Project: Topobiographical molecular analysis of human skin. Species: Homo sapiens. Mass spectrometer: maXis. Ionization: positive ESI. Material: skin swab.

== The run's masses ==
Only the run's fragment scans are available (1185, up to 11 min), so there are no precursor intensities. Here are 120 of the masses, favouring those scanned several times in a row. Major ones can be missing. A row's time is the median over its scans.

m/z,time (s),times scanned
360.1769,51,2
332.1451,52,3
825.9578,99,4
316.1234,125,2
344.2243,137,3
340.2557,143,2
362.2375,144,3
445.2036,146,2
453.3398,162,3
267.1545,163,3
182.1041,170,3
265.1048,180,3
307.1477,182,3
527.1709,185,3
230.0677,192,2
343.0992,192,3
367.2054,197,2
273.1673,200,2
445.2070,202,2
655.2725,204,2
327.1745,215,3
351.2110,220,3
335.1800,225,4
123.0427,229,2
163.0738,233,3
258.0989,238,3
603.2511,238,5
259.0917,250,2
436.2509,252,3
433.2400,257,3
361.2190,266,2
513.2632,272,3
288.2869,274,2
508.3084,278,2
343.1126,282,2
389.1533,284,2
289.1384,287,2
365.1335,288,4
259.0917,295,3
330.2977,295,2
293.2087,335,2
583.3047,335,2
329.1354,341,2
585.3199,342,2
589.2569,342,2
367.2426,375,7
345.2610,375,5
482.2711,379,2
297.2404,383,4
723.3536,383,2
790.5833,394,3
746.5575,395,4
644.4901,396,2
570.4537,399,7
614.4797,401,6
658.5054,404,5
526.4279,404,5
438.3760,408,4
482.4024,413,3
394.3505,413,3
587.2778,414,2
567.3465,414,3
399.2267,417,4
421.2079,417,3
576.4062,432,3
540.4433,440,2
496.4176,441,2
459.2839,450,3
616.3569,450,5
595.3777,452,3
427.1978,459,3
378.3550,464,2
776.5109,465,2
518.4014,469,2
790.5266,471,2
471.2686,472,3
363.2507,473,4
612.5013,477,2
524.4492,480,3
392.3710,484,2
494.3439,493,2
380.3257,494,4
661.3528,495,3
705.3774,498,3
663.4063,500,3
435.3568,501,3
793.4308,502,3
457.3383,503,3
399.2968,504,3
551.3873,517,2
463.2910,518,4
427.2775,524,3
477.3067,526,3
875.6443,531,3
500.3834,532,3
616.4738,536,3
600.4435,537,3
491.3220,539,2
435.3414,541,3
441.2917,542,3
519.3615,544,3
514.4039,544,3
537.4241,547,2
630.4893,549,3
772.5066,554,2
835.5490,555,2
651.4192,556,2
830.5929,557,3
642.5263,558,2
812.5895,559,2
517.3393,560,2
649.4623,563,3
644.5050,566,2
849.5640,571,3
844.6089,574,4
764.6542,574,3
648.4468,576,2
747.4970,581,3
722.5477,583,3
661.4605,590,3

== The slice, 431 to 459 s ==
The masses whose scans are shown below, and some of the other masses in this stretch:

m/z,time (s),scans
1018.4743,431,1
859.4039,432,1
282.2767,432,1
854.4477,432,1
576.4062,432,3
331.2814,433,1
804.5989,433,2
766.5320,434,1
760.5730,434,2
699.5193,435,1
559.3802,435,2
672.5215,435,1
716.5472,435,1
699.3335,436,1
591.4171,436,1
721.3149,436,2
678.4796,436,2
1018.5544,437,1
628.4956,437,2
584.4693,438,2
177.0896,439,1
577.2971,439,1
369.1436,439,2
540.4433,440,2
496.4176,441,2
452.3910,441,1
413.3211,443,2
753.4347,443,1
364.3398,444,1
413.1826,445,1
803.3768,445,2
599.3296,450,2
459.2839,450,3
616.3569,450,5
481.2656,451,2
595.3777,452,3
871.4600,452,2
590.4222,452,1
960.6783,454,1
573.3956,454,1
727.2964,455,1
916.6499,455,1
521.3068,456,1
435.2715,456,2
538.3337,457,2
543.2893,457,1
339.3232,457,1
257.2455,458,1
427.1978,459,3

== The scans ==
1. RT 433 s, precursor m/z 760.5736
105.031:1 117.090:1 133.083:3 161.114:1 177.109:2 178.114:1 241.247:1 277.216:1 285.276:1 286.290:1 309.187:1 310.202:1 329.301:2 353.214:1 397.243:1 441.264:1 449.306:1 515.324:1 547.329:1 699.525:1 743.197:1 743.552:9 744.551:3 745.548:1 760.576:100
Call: Ion formula C38H82NO13+; adduct and structure open. (p = 0.94). Likely class: Organooxygen compounds.
Assigned peaks: m/z 760.576 C38H82NO13+ precursor; m/z 744.551 C37H78NO13+ (CH4 lost); m/z 743.552 C38H79O13+ (NH3 lost); m/z 699.525 C36H75O12+ (C2H7NO lost); m/z 547.329 C24H51O13+; m/z 397.243 C18H37O9+; m/z 353.214 C16H33O8+; m/z 329.301 C20H41O3+; m/z 310.202 C17H28NO4+; m/z 309.187 C14H29O7+; m/z 285.276 C18H37O2+; m/z 277.216 C18H29O2+; m/z 133.083 C6H13O3+; m/z 117.090 C6H13O2+; m/z 105.031 C7H5O+

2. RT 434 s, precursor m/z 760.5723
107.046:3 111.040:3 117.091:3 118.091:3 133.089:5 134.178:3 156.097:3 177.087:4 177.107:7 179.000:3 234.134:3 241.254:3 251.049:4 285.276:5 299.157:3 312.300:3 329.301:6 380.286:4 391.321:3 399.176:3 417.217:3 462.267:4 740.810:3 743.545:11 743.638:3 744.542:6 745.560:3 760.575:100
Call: Ion formula C38H82NO13+; adduct and structure open. This scan alone may not settle the call.

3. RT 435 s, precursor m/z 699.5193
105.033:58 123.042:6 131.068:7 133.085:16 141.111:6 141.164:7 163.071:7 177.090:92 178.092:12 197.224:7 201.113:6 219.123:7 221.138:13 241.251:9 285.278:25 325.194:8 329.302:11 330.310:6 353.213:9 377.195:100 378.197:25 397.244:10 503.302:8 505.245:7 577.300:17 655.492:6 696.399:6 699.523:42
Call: Ion formula probably C36H75O12+. Another ion of the same compound would help confirm this. (p = 0.69).
Assigned peaks: m/z 699.523 C36H75O12+ precursor; m/z 655.492 C34H71O11+ (C2H4O lost); m/z 503.302 C22H47O12+; m/z 397.244 C18H37O9+; m/z 329.302 C20H41O3+; m/z 285.278 C18H37O2+; m/z 241.251 C16H33O+; m/z 221.138 C10H21O5+; m/z 219.123 C10H19O5+; m/z 201.113 C10H17O4+; m/z 197.224 C14H29+; m/z 177.090 C11H13O2+; m/z 141.164 C10H21+; m/z 133.085 C6H13O3+; m/z 131.068 C6H11O3+; m/z 123.042 C7H7O2+; m/z 105.033 C7H5O+

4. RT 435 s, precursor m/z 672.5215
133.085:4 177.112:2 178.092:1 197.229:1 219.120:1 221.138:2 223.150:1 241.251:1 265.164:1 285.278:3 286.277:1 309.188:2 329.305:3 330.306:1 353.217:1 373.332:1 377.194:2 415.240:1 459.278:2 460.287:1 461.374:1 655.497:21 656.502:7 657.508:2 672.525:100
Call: Ion C34H74NO11+, likely [M+NH4]+ of C34H70O11; structure open. (p = 0.84). Likely class: Organooxygen compounds.
Assigned peaks: m/z 672.525 C34H74NO11+ precursor; m/z 655.497 C34H71O11+ (NH3 lost); m/z 459.278 C20H43O11+; m/z 353.217 C16H33O8+; m/z 329.305 C20H41O3+; m/z 309.188 C14H29O7+; m/z 285.278 C18H37O2+; m/z 265.164 C12H25O6+; m/z 221.138 C10H21O5+; m/z 177.112 C8H17O4+; m/z 133.085 C6H13O3+
Chance of each structure for C34H70O11 [M+NH4]+: 45% CCCCCCCCCCCCCCOCCOCCOCCOCCOCCOCCOCCOCCOCCOCCO; 55% not listed

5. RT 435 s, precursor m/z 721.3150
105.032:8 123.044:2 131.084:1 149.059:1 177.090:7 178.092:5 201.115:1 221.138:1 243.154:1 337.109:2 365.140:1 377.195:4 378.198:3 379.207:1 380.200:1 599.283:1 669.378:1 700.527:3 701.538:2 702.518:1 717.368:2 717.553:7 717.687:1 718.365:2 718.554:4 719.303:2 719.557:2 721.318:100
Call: Ion C38H50NaO12+, likely [M+Na]+ of C38H50O12; structure open. This scan alone may not settle the call. (p = 0.74).
Assigned peaks: m/z 721.318 C38H50NaO12+ precursor; m/z 243.154 C11H24NaO4+; m/z 221.138 C10H21O5+; m/z 177.090 C11H13O2+; m/z 149.059 C9H9O2+; m/z 131.084 C10H11+; m/z 123.044 C7H7O2+

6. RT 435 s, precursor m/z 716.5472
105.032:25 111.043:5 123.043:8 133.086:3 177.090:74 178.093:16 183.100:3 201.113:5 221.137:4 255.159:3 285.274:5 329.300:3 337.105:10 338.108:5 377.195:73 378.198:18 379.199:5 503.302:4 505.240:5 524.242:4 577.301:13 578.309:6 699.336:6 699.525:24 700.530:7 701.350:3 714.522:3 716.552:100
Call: Tentatively CCCCCCCCCCCCCCOCCOCCOCCOCCOCCOCCOCCOCCOCCOCCOCCO or a related isomer (C36H74O12, [M+NH4]+). (p = 0.50).
Assigned peaks: m/z 716.552 C36H78NO12+ precursor; m/z 699.525 C36H75O12+ (NH3 lost); m/z 503.302 C22H47O12+; m/z 285.274 C18H37O2+; m/z 221.137 C10H21O5+; m/z 201.113 C10H17O4+; m/z 177.090 C11H13O2+; m/z 133.086 C6H13O3+; m/z 123.043 C7H7O2+; m/z 111.043 C6H7O2+; m/z 105.032 C7H5O+
Chance of each structure for C36H74O12 [M+NH4]+: 37% CCCCCCCCCCCCCCOCCOCCOCCOCCOCCOCCOCCOCCOCCOCCOCCO; 63% not listed

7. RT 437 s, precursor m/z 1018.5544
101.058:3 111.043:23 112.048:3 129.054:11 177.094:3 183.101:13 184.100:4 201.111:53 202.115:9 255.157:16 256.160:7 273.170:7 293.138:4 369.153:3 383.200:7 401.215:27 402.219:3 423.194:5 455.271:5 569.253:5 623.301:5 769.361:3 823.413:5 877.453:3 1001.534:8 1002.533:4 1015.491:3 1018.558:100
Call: Ion formula probably C50H84NO20+. (p = 0.56).
Assigned peaks: m/z 1018.558 C50H84NO20+ precursor; m/z 1001.534 C50H81O20+ (NH3 lost); m/z 769.361 C38H57O16+; m/z 623.301 C32H47O12+; m/z 569.253 C28H41O12+; m/z 455.271 C35H35+; m/z 401.215 C20H33O8+; m/z 369.153 C18H25O8+; m/z 293.138 C16H21O5+; m/z 273.170 C14H25O5+; m/z 255.157 C14H23O4+; m/z 201.111 C10H17O4+; m/z 183.101 C10H15O3+; m/z 129.054 C6H9O3+; m/z 111.043 C6H7O2+; m/z 101.058 C5H9O2+

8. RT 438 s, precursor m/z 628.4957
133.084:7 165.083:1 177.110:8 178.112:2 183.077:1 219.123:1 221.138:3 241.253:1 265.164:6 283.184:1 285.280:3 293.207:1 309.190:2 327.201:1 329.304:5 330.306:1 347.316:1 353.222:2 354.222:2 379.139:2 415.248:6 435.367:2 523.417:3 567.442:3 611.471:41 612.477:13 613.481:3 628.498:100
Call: Ion C32H70NO10+, likely [M+NH4]+ of C32H66O10; structure open. (p = 0.71). Likely class: Organooxygen compounds.
Assigned peaks: m/z 628.498 C32H70NO10+ precursor; m/z 611.471 C32H67O10+ (NH3 lost); m/z 567.442 C30H63O9+ (C2H7NO lost); m/z 523.417 C28H59O8+; m/z 435.367 C24H51O6+; m/z 415.248 C18H39O10+; m/z 329.304 C20H41O3+; m/z 309.190 C14H29O7+; m/z 285.280 C18H37O2+; m/z 265.164 C12H25O6+; m/z 221.138 C10H21O5+; m/z 177.110 C8H17O4+; m/z 133.084 C6H13O3+
Chance of each structure for C32H66O10 [M+NH4]+: 53% CCCCCCCCCCCCCCOCCOCCOCCOCCOCCOCCOCCOCCOCCO; 47% not listed

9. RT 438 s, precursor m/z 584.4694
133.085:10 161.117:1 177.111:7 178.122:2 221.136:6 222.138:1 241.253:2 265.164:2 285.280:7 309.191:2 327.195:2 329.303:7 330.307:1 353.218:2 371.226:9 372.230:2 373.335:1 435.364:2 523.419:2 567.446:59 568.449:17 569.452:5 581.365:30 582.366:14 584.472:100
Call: Tentatively CCCCCCCCCCCCCCOCCOCCOCCOCCOCCOCCOCCOCCO or a related isomer (C30H62O9, [M+NH4]+). (p = 0.70). Likely class: Organooxygen compounds.
Assigned peaks: m/z 584.472 C30H66NO9+ precursor; m/z 567.446 C30H63O9+ (NH3 lost); m/z 371.226 C16H35O9+; m/z 285.280 C18H37O2+; m/z 265.164 C12H25O6+; m/z 241.253 C16H33O+; m/z 221.136 C10H21O5+; m/z 177.111 C8H17O4+; m/z 133.085 C6H13O3+

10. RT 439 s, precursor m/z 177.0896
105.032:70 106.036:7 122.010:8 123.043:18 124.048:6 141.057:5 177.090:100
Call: Ion formula C11H13O2+; adduct and structure open. (p = 0.99).
Assigned peaks: m/z 177.090 C11H13O2+ precursor; m/z 123.043 C7H7O2+ (C4H6 lost); m/z 105.032 C7H5O+ (C4H8O lost)

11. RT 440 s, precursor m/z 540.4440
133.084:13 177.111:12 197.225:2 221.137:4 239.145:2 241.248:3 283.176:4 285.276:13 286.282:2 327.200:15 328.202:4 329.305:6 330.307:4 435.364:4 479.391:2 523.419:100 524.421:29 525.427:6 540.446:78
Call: Tentatively CCCCCCCCCCCCCCOCCOCCOCCOCCOCCOCCOCCO or a related isomer (C28H58O8, [M+NH4]+). (p = 0.65).
Assigned peaks: m/z 540.446 C28H62NO8+ precursor; m/z 523.419 C28H59O8+ (NH3 lost); m/z 435.364 C24H51O6+; m/z 327.200 C14H31O8+; m/z 285.276 C18H37O2+

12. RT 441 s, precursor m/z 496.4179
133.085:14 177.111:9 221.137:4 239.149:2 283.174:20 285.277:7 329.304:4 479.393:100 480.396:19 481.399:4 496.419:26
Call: Tentatively 3,6,9,12,15,18-Hexaoxadotriacontan-1-ol, CCCCCCCCCCCCCCOCCOCCOCCOCCOCCOCCO or a related isomer (C26H54O7, [M+NH4]+). (p = 0.67). Likely class: Organooxygen compounds.
Assigned peaks: m/z 496.419 C26H58NO7+ precursor; m/z 479.393 C26H55O7+ (NH3 lost); m/z 283.174 C12H27O7+

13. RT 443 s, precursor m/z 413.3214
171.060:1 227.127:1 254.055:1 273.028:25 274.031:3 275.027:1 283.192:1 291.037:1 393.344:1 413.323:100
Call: Ion formula probably C22H46NaO5+. Another ion of the same compound would help confirm this.

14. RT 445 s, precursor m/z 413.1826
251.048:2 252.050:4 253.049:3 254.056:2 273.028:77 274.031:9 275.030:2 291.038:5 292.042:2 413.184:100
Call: Tentatively Isodecyl diphenyl phosphate, CC(C)CCCCCCCOP(=O)(Oc1ccccc1)Oc1ccccc1 (C22H31O4P, [M+Na]+). (p = 0.56). Likely class: Organic phosphoric acids and derivatives.
Assigned peaks: m/z 413.184 C22H31NaO4P+ precursor; m/z 273.028 C12H11NaO4P+
Chance of each structure for C22H31O4P [M+Na]+: 56% Isodecyl diphenyl phosphate, CC(C)CCCCCCCOP(=O)(Oc1ccccc1)Oc1ccccc1; 10% decyl diphenyl phosphate, CCCCCCCCCCOP(=O)(Oc1ccccc1)Oc1ccccc1; 3% 3,7-dimethyloctyl diphenyl phosphate, CC(C)CCCC(C)CCOP(=O)(Oc1ccccc1)Oc1ccccc1; 31% not listed

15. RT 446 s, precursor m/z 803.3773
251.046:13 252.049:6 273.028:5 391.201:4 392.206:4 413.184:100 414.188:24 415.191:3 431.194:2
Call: Comes out with scan 14, and the two masses fit one molecule, C22H31O4P, as [M+Na]+ there and [2M+Na]+ here. That would make the ion C44H62NaO8P2+.

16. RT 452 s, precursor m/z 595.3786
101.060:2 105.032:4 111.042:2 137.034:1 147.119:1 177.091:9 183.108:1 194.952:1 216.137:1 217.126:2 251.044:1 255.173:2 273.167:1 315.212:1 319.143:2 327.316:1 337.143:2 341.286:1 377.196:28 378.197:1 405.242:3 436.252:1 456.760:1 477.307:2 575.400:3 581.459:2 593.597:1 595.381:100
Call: Ion formula probably C31H56NaO9+. Another ion of the same compound would help confirm this. (p = 0.75).
Assigned peaks: m/z 595.381 C31H56NaO9+ precursor; m/z 477.307 C24H45O9+; m/z 377.196 C19H30NaO6+; m/z 337.143 C12H26NaO9+; m/z 177.091 C11H13O2+; m/z 101.060 C5H9O2+

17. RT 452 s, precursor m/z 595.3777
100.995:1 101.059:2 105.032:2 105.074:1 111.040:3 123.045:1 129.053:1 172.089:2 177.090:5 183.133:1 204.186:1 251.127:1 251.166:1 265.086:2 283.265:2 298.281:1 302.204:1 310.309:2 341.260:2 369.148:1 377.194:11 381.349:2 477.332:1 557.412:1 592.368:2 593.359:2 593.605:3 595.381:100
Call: Ion formula probably C31H56NaO9+. Another ion of the same compound would help confirm this. (p = 0.73).
Assigned peaks: m/z 595.381 C31H56NaO9+ precursor; m/z 377.194 C19H30NaO6+; m/z 369.148 C16H26NaO8+; m/z 341.260 C18H38NaO4+; m/z 183.133 C9H20NaO2+; m/z 177.090 C11H13O2+; m/z 111.040 C4H8NaO2+; m/z 101.059 C5H9O2+

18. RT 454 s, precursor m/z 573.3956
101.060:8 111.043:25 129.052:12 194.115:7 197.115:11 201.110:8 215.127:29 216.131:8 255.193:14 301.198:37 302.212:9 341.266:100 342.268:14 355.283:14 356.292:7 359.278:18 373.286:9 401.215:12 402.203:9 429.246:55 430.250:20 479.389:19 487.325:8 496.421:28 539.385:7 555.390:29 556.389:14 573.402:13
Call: Ion C31H57O9+, likely [M+H]+ of C31H56O9; structure open. This scan alone may not settle the call. (p = 0.70).
Assigned peaks: m/z 573.402 C31H57O9+ precursor; m/z 555.390 C31H55O8+ (H2O lost); m/z 487.325 C26H47O8+ (C5H10O lost); m/z 429.246 C22H37O8+; m/z 401.215 C20H33O8+; m/z 359.278 C20H39O5+; m/z 355.283 C21H39O4+; m/z 341.266 C20H37O4+; m/z 301.198 C16H29O5+; m/z 255.193 C15H27O3+; m/z 215.127 C11H19O4+; m/z 201.110 C10H17O4+; m/z 197.115 C11H17O3+; m/z 129.052 C6H9O3+; m/z 111.043 C6H7O2+; m/z 101.060 C5H9O2+

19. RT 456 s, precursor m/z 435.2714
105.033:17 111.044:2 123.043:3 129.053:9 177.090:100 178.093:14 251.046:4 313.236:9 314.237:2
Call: Ion formula probably C25H39O6+. (p = 0.60).
Assigned peaks: m/z 313.236 C18H33O4+; m/z 177.090 C11H13O2+; m/z 129.053 C6H9O3+; m/z 105.033 C7H5O+

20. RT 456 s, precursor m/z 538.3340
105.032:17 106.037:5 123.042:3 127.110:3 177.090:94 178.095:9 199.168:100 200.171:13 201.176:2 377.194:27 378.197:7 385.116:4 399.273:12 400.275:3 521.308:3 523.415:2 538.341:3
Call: Ion C29H48NO8+, likely [M+NH4]+ of C29H44O8; structure open. (p = 0.86).
Assigned peaks: m/z 399.273 C22H39O6+; m/z 377.194 C21H29O6+; m/z 199.168 C12H23O2+; m/z 177.090 C11H13O2+; m/z 105.032 C7H5O+

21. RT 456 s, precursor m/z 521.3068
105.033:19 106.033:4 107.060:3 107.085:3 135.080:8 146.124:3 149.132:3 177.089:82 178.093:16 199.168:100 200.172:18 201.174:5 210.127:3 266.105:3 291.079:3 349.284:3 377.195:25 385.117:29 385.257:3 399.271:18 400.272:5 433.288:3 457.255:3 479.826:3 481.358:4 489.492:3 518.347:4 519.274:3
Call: Elutes with scan 20, and together they fit one molecule, C29H44O8, as [M+NH4]+ there and [M+H]+ here. That would make the ion C29H45O8+.
Assigned peaks: m/z 399.271 C22H39O6+; m/z 377.195 C21H29O6+; m/z 199.168 C12H23O2+; m/z 177.089 C11H13O2+; m/z 135.080 C9H11O+; m/z 105.033 C7H5O+

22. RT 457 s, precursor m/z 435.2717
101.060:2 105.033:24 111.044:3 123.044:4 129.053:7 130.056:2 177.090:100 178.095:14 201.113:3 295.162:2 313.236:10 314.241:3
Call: Ion formula probably C25H39O6+. (p = 0.60).
Assigned peaks: m/z 313.236 C18H33O4+; m/z 177.090 C11H13O2+; m/z 129.053 C6H9O3+; m/z 105.033 C7H5O+

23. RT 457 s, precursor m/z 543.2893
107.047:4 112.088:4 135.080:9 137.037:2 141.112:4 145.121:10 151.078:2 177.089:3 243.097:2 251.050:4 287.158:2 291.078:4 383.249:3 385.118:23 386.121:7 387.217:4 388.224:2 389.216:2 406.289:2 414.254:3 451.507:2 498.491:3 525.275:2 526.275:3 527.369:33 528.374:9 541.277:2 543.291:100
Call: Appears at about the same time as scan 20, and the two masses fit one molecule, C29H44O8, as [M+NH4]+ there and [M+Na]+ here. So this ion is probably C29H44NaO8+.

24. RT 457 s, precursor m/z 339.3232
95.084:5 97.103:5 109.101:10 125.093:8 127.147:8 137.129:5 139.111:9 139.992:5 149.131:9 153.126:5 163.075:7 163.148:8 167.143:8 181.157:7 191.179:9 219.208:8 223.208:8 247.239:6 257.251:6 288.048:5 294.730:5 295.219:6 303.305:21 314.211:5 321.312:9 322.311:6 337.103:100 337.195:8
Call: Ion formula probably C22H43O2+. This scan alone may not settle the call. Much of the strong signal is not assigned to this ion.

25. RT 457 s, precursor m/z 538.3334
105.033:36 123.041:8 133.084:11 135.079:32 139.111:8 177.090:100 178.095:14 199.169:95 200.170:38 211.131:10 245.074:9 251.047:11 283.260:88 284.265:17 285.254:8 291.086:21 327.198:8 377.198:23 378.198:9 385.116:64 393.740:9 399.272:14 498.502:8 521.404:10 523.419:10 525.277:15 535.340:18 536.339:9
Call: Ion C29H48NO8+, likely [M+NH4]+ of C29H44O8; structure open. This scan alone may not settle the call. (p = 0.81).
Assigned peaks: m/z 399.272 C22H39O6+; m/z 377.198 C21H29O6+; m/z 327.198 C14H31O8+; m/z 291.086 C15H15O6+; m/z 285.254 C21H33+; m/z 283.260 C18H35O2+; m/z 211.131 C12H19O3+; m/z 199.169 C12H23O2+; m/z 177.090 C11H13O2+; m/z 139.111 C9H15O+; m/z 135.079 C9H11O+; m/z 105.033 C7H5O+

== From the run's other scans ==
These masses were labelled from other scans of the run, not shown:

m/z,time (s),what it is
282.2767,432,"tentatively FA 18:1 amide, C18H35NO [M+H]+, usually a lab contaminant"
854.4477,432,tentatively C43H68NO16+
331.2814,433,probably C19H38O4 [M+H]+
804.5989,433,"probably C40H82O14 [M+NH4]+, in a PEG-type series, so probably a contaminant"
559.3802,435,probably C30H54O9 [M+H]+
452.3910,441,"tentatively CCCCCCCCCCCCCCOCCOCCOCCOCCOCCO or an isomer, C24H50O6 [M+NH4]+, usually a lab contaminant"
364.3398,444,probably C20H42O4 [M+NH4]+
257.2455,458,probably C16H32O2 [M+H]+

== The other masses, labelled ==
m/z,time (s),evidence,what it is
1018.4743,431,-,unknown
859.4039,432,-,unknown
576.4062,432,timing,probably [M+NH4]+ of the molecule that gives 559.3802 (C30H54O9)
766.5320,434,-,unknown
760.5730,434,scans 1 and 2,"C38H82NO13+, in a PEG-type series, so probably a contaminant"
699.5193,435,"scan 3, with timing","probably [M+H]+ of the molecule that gives 716.5472 (C36H74O12), usually a lab contaminant"
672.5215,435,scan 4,"probably C34H70O11 [M+NH4]+, in a PEG-type series, so probably a contaminant"
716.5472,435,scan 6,"tentatively CCCCCCCCCCCCCCOCCOCCOCCOCCOCCOCCOCCOCCOCCOCCOCCO or an isomer, C36H74O12 [M+NH4]+, usually a lab contaminant"
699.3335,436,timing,probably [M+H]+ of the molecule that gives 721.3149 (C38H50O12)
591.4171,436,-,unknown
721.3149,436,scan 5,probably C38H50O12 [M+Na]+
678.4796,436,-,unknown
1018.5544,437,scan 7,tentatively C50H84NO20+
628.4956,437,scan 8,"probably C32H66O10 [M+NH4]+, in a PEG-type series, so probably a contaminant"
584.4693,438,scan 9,"tentatively CCCCCCCCCCCCCCOCCOCCOCCOCCOCCOCCOCCOCCO or an isomer, C30H62O9 [M+NH4]+, usually a lab contaminant"
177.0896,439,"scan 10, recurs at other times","C11H13O2+ (perhaps background, or a peak's tail)"
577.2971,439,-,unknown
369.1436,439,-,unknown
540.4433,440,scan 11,"tentatively CCCCCCCCCCCCCCOCCOCCOCCOCCOCCOCCOCCO or an isomer, C28H58O8 [M+NH4]+, usually a lab contaminant"
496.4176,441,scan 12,"tentatively 3,6,9,12,15,18-Hexaoxadotriacontan-1-ol or an isomer, C26H54O7 [M+NH4]+, usually a lab contaminant"
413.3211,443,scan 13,tentatively C22H46NaO5+
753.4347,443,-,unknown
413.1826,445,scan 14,"tentatively Isodecyl diphenyl phosphate, C22H31O4P [M+Na]+, usually a lab contaminant"
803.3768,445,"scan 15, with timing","probably [2M+Na]+ of the molecule that gives 413.1826 (tentatively Isodecyl diphenyl phosphate), usually a lab contaminant"
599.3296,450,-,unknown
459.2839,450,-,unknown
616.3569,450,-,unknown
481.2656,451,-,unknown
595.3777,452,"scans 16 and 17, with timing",probably [M+Na]+ of the molecule that gives 573.3956 (C31H56O9)
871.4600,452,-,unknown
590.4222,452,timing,probably [M+NH4]+ of the molecule that gives 573.3956 (C31H56O9)
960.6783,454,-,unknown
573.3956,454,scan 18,probably C31H56O9 [M+H]+
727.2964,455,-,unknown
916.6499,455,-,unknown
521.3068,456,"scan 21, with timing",probably [M+H]+ of the molecule that gives 538.3337 (C29H44O8)
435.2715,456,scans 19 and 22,tentatively C25H39O6+
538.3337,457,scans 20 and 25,probably C29H44O8 [M+NH4]+
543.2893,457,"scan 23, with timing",probably [M+Na]+ of the molecule that gives 538.3337 (C29H44O8)
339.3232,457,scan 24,tentatively C22H43O2+ (the spectrum may be mixed)
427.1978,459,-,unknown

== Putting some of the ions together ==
- At 435 s, 2 masses probably come from one molecule, C30H54O9: 559.3802 [M+H]+ and 576.4062 [M+NH4]+.
- At 435 s, 2 masses probably come from one molecule, tentatively CCCCCCCCCCCCCCOCCOCCOCCOCCOCCOCCOCCOCCOCCOCCOCCO or an isomer (C36H74O12), usually a lab contaminant: 716.5472 [M+NH4]+ and 699.5193 [M+H]+.
- At 436 s, 2 masses probably come from one molecule, C38H50O12: 721.3149 [M+Na]+ and 699.3335 [M+H]+.
- At 445 s, 2 masses probably come from one molecule, tentatively Isodecyl diphenyl phosphate (C22H31O4P), usually a lab contaminant: 413.1826 [M+Na]+ and 803.3768 [2M+Na]+.
- At 454 s, 3 masses probably come from one molecule, C31H56O9: 573.3956 [M+H]+, 595.3777 [M+Na]+ and 590.4222 [M+NH4]+.
- At 457 s, 3 masses probably come from one molecule, C29H44O8: 538.3337 [M+NH4]+, 521.3068 [M+H]+ and 543.2893 [M+Na]+.